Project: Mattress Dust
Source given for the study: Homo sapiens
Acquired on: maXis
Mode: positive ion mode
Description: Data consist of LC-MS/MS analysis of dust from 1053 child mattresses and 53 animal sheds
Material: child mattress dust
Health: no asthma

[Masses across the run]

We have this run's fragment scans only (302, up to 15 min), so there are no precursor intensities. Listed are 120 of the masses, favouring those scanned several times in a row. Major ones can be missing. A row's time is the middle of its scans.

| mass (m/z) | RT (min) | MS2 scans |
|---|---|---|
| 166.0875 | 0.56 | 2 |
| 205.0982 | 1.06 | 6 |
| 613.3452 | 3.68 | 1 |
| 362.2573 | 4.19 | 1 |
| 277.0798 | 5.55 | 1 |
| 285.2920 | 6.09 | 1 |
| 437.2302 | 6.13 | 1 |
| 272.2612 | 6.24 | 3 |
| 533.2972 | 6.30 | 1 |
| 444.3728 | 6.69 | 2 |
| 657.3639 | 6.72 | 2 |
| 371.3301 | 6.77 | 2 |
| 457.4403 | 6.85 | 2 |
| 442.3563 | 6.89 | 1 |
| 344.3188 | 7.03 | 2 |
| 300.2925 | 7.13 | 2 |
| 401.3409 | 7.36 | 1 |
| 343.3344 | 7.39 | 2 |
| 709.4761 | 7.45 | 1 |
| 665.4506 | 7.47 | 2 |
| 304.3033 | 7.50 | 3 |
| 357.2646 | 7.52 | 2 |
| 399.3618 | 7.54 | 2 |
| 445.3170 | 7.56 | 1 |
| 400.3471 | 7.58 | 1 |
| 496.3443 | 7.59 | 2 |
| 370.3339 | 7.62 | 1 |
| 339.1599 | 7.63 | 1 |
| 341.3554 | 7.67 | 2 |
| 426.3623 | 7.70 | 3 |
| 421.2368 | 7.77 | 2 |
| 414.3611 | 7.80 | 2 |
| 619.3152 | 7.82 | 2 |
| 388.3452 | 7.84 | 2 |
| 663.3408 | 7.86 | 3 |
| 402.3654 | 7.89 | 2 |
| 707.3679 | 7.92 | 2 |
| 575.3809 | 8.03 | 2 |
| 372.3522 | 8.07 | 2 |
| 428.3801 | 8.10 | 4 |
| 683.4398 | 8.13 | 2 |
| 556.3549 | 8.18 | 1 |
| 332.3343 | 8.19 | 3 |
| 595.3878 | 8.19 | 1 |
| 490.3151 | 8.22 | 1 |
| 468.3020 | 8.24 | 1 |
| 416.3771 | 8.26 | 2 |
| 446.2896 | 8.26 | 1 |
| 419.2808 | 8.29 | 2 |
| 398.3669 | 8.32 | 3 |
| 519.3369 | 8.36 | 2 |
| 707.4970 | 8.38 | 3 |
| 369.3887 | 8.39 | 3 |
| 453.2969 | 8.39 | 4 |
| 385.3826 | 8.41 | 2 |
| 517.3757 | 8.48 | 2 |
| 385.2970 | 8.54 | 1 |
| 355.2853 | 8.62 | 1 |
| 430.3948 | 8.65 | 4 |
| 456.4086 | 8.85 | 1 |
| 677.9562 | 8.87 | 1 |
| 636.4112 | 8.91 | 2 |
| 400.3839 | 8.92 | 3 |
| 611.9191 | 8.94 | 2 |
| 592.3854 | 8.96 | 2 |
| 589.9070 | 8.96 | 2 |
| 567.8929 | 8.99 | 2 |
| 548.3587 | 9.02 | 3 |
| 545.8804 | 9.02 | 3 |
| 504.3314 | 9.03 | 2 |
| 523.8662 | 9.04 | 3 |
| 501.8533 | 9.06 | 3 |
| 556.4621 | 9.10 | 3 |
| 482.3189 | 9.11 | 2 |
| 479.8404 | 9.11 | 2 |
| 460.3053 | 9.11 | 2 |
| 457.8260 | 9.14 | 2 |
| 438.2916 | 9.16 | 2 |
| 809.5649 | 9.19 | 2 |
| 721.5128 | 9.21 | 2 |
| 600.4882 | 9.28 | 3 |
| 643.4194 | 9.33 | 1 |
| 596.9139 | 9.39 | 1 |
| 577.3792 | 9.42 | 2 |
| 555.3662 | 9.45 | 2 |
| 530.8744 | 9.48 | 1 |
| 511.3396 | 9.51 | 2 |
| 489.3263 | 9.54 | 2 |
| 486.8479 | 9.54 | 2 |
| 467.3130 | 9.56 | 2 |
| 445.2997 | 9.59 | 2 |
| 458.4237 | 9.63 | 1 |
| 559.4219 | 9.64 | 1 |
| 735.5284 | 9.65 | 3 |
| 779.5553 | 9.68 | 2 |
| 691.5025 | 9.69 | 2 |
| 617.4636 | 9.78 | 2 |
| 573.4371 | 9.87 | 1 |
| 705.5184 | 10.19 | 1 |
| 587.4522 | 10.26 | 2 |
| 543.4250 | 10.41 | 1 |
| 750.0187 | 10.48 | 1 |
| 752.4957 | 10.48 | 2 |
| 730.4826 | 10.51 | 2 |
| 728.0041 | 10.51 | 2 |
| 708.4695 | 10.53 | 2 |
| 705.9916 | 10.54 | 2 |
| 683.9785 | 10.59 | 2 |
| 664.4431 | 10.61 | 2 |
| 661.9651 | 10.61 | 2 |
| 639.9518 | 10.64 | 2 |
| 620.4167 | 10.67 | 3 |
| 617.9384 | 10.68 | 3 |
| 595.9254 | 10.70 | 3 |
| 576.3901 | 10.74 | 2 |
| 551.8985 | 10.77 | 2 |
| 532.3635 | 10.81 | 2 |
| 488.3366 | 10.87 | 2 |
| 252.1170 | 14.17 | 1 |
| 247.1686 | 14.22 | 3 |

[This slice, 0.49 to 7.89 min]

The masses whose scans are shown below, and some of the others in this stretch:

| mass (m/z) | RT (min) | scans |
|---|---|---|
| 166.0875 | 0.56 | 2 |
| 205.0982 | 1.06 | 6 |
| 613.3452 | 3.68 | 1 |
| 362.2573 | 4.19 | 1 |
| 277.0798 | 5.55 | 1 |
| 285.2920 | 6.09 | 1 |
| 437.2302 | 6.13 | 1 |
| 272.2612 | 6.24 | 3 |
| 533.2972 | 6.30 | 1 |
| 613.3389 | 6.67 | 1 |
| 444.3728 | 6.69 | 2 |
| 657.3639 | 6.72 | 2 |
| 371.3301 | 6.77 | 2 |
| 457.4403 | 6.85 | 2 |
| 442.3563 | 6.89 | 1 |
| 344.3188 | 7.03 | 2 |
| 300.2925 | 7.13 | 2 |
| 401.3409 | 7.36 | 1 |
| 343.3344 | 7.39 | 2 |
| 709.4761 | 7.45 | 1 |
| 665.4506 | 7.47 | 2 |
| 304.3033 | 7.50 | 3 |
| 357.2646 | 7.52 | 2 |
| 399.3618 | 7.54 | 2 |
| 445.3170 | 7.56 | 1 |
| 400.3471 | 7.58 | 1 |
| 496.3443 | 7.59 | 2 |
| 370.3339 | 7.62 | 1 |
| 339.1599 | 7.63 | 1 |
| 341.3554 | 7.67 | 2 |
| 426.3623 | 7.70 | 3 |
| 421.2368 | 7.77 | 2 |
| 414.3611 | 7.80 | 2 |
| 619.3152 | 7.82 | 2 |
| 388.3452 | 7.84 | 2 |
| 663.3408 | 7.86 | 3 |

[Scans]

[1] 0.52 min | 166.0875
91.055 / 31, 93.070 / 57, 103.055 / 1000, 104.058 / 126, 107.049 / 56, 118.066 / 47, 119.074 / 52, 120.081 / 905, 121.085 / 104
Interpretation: C9H11NO2, seen as [M+H]+. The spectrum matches Phenylalanine, C(=O)(O)C(N)Cc1ccccc1 (MSI level 2).
Peaks: m/z 91.055 C7H7+ benzyl/tropylium | m/z 93.070 C7H9+ from *Cc1ccccc1 | m/z 103.055 C8H7+ | m/z 107.049 C7H7O+ | m/z 118.066 C8H8N+ | m/z 120.081 C8H10N+ phenylalanine immonium

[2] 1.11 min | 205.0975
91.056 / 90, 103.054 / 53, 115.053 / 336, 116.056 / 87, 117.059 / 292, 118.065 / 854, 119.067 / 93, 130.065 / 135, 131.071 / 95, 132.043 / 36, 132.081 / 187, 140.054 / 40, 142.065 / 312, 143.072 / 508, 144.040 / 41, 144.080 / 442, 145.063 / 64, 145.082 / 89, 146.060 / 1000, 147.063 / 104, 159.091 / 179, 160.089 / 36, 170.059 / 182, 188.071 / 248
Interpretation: [M+H]+ of Tryptophan (C11H12N2O2); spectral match. NC(Cc1c[nH]c2ccccc12)C(=O)O.
Peaks: m/z 91.056 C7H7+ | m/z 115.053 C9H7+ | m/z 118.065 C8H8N+ from *c1c[nH]c2ccccc12 | m/z 130.065 C9H8N+ indolylmethyl (quinolinium) | m/z 132.081 C9H10N+ from *Cc1c[nH]c2ccccc12 | m/z 142.065 C10H8N+ | m/z 144.080 C10H10N+ | m/z 146.060 C9H8NO+ | m/z 159.091 C10H11N2+ tryptophan immonium | m/z 170.059 C11H8NO+ | m/z 188.071 C11H10NO2+

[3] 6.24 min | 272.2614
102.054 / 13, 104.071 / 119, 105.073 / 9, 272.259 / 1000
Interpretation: Composition C16H34NO2+; not identified further.
Peaks: m/z 102.054 C4H8NO2+ | m/z 104.071 C4H10NO2+ | m/z 272.259 precursor

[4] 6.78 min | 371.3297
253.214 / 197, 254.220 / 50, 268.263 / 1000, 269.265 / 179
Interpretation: Tentative composition C21H43N2O3+.
Peaks: m/z 253.214 C16H29O2+ | m/z 268.263 C17H34NO+

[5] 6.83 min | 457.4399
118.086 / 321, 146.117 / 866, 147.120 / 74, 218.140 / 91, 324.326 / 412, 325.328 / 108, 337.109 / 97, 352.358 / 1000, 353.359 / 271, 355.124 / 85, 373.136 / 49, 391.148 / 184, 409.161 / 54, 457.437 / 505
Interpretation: Tentatively CCCCCCCCC=CCCCCCCCCN(CCO)CCCN(CCO)CCO or a related isomer (C27H56N2O3, [M+H]+).
Peaks: m/z 118.086 C5H12NO2+ | m/z 146.117 C7H16NO2+ | m/z 324.326 C21H42NO+ | m/z 352.358 C23H46NO+ | m/z 457.437 precursor

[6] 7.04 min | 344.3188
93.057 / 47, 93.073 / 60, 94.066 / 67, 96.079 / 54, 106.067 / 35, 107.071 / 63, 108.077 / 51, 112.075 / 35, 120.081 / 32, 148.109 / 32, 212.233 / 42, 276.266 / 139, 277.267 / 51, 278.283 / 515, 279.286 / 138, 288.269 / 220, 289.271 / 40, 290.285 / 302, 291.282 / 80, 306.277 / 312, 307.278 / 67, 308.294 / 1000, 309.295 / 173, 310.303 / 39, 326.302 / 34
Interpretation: Ion C20H42NO3+, likely [M+H]+ of C20H41NO3; structure open.
Peaks: m/z 94.066 C6H8N+ | m/z 107.071 C4H11O3+ | m/z 276.266 C19H34N+ | m/z 278.283 C19H36N+ | m/z 290.285 C20H36N+ | m/z 308.294 C20H38NO+

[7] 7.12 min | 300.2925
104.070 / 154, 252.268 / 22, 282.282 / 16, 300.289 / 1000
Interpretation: Composition C18H38NO2+; not identified further.
Peaks: m/z 104.070 C4H10NO2+ | m/z 252.268 C17H34N+ | m/z 282.282 C18H36NO+ | m/z 300.289 precursor

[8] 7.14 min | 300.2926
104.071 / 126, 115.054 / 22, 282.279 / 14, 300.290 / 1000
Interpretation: Tentative composition C18H38NO2+.
Peaks: m/z 104.071 C4H10NO2+ | m/z 282.279 C18H36NO+ | m/z 300.290 precursor

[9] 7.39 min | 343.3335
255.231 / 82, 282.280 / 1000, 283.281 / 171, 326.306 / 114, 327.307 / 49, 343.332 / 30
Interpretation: Ion C20H43N2O2+, likely [M+H]+ of C20H42N2O2; structure open.
Peaks: m/z 255.231 C16H31O2+ | m/z 282.280 C18H36NO+ | m/z 326.306 C20H40NO2+ | m/z 343.332 precursor

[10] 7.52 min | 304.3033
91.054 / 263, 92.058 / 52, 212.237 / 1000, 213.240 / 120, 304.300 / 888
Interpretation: Tentative composition C21H38N+.
Peaks: m/z 91.054 C7H7+ | m/z 212.237 C14H30N+ | m/z 304.300 precursor

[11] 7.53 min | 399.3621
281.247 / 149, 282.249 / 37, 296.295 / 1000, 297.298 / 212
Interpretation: [M+H]+ of C23H46N2O3; probably pendecamaine, CCCCCCCCCCCCCCCC(=O)NCCC[N+](C)(C)CC(=O)[O-] or a near isomer.
Peaks: m/z 281.247 C18H33O2+ | m/z 296.295 C19H38NO+

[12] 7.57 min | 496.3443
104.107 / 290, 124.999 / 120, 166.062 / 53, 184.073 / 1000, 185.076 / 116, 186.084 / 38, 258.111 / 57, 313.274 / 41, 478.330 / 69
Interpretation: LPC 16:0, C24H50NO7P, [M+H]+ (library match).
Peaks: m/z 104.107 C5H14NO+ | m/z 124.999 C2H6O4P+ | m/z 166.062 C5H13NO3P+ | m/z 184.073 C5H15NO4P+ | m/z 313.274 C19H37O3+ | m/z 478.330 C24H49NO6P+

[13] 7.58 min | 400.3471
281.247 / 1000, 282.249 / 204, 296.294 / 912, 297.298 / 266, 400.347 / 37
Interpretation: Composition C23H46NO4+; not identified further.
Peaks: m/z 281.247 C18H33O2+ | m/z 296.294 C19H38NO+

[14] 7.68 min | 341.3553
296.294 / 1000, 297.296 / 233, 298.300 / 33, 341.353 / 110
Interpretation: [M+H]+ of C21H44N2O; probably N-[3-(dimethylamino)propyl]hexadecanamide, CCCCCCCCCCCCCCCC(=O)NCCCN(C)C or a near isomer.
Peaks: m/z 296.294 C19H38NO+ | m/z 341.353 precursor

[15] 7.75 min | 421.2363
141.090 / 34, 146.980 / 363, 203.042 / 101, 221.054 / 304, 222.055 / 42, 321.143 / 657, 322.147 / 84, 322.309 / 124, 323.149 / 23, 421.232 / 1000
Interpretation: Ion C18H39NaO7P+, likely [M+Na]+ of C18H39O7P; structure open. This scan alone may not settle the call.
Peaks: m/z 146.980 C2H5NaO4P+ | m/z 321.143 C12H27NaO6P+ | m/z 421.232 precursor
Possible structures for C18H39O7P [M+Na]+ (probability): Tri(butoxyethyl)phosphate, CCCCOCCOP(=O)(OCCOCCCC)OCCOCCCC, p=0.16 | something else, p=0.84

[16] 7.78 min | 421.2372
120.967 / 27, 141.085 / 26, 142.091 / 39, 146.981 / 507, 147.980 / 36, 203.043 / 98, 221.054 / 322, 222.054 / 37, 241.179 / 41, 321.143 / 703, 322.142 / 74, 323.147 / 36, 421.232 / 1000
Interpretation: Ion C18H39NaO7P+, likely [M+Na]+ of C18H39O7P; structure open. Class: Organic phosphoric acids and derivatives.
Peaks: m/z 146.981 C2H5NaO4P+ | m/z 203.043 C6H13NaO4P+ | m/z 221.054 C6H15NaO5P+ | m/z 321.143 C12H27NaO6P+ | m/z 421.232 precursor
Possible structures for C18H39O7P [M+Na]+ (probability): Tri(butoxyethyl)phosphate, CCCCOCCOP(=O)(OCCOCCCC)OCCOCCCC, p=0.17 | something else, p=0.83

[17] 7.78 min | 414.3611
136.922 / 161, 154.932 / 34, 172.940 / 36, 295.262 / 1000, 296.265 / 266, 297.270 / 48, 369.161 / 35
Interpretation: Tentative composition C24H48NO4+.
Peaks: m/z 295.262 C19H35O2+
Possible structures for C24H48NO4 [M]+ (probability): 2-(3-acetyloxyheptadecanoyloxy)ethyl-trimethylazanium, CCCCCCCCCCCCCCC(CC(=O)OCC[N+](C)(C)C)OC(C)=O, p=0.12 | something else, p=0.88

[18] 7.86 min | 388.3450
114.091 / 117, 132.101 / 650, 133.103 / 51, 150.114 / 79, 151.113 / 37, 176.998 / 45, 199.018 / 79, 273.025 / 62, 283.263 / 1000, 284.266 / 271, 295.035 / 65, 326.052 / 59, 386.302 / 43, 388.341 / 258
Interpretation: [M+H]+ of C22H45NO4; probably 2-[bis(2-hydroxyethyl)amino]ethyl hexadecanoate, CCCCCCCCCCCCCCCC(=O)OCCN(CCO)CCO or a near isomer.
Peaks: m/z 114.091 C6H12NO+ | m/z 132.101 C6H14NO2+ | m/z 150.114 C6H16NO3+ | m/z 283.263 C18H35O2+ | m/z 388.341 precursor

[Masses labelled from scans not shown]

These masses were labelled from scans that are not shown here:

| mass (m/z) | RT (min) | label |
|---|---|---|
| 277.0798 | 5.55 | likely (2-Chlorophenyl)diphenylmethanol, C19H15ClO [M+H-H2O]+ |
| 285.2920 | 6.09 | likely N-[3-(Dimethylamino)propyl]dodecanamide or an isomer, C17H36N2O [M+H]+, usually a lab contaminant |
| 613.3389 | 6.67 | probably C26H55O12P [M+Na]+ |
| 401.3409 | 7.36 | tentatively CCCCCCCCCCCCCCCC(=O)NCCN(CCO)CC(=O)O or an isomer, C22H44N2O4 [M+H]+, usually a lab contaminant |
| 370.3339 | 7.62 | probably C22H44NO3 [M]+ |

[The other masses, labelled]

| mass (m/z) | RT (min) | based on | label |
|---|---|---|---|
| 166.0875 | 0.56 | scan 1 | putatively Phenylalanine, C9H11NO2 [M+H]+ |
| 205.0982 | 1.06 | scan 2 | putatively Tryptophan, C11H12N2O2 [M+H]+ |
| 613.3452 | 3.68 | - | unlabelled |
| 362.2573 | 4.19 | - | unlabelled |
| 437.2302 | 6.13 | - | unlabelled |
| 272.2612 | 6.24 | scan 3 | C16H34NO2+ |
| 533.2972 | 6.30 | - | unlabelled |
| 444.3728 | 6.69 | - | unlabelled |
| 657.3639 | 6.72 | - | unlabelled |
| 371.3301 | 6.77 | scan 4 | tentatively C21H43N2O3+ |
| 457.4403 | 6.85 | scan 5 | tentatively CCCCCCCCC=CCCCCCCCCN(CCO)CCCN(CCO)CCO or an isomer, C27H56N2O3 [M+H]+ |
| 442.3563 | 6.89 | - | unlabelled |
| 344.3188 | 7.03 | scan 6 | probably C20H41NO3 [M+H]+ |
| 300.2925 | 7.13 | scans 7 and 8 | C18H38NO2+ |
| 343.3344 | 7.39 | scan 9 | probably C20H42N2O2 [M+H]+ |
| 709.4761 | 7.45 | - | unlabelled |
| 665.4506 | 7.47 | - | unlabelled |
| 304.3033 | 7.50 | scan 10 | tentatively C21H38N+ |
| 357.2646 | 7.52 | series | probably a PEG-type polymer or detergent, one of a series 44.026 Da apart in neutral mass |
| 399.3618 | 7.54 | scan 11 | likely pendecamaine or an isomer, C23H46N2O3 [M+H]+, usually a lab contaminant |
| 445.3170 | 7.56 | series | probably a PEG-type polymer or detergent, one of a series 44.026 Da apart in neutral mass |
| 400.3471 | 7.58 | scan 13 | C23H46NO4+ |
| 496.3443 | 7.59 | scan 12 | putatively LPC 16:0, C24H50NO7P [M+H]+ |
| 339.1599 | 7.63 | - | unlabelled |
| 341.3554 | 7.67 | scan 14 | likely N-[3-(dimethylamino)propyl]hexadecanamide or an isomer, C21H44N2O [M+H]+, usually a lab contaminant |
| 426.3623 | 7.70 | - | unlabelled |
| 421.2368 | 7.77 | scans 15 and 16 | probably C18H39O7P [M+Na]+ |
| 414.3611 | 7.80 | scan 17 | tentatively C24H48NO4+ |
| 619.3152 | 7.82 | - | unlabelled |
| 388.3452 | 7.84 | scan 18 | likely 2-[bis(2-hydroxyethyl)amino]ethyl hexadecanoate or an isomer, C22H45NO4 [M+H]+, usually a lab contaminant |
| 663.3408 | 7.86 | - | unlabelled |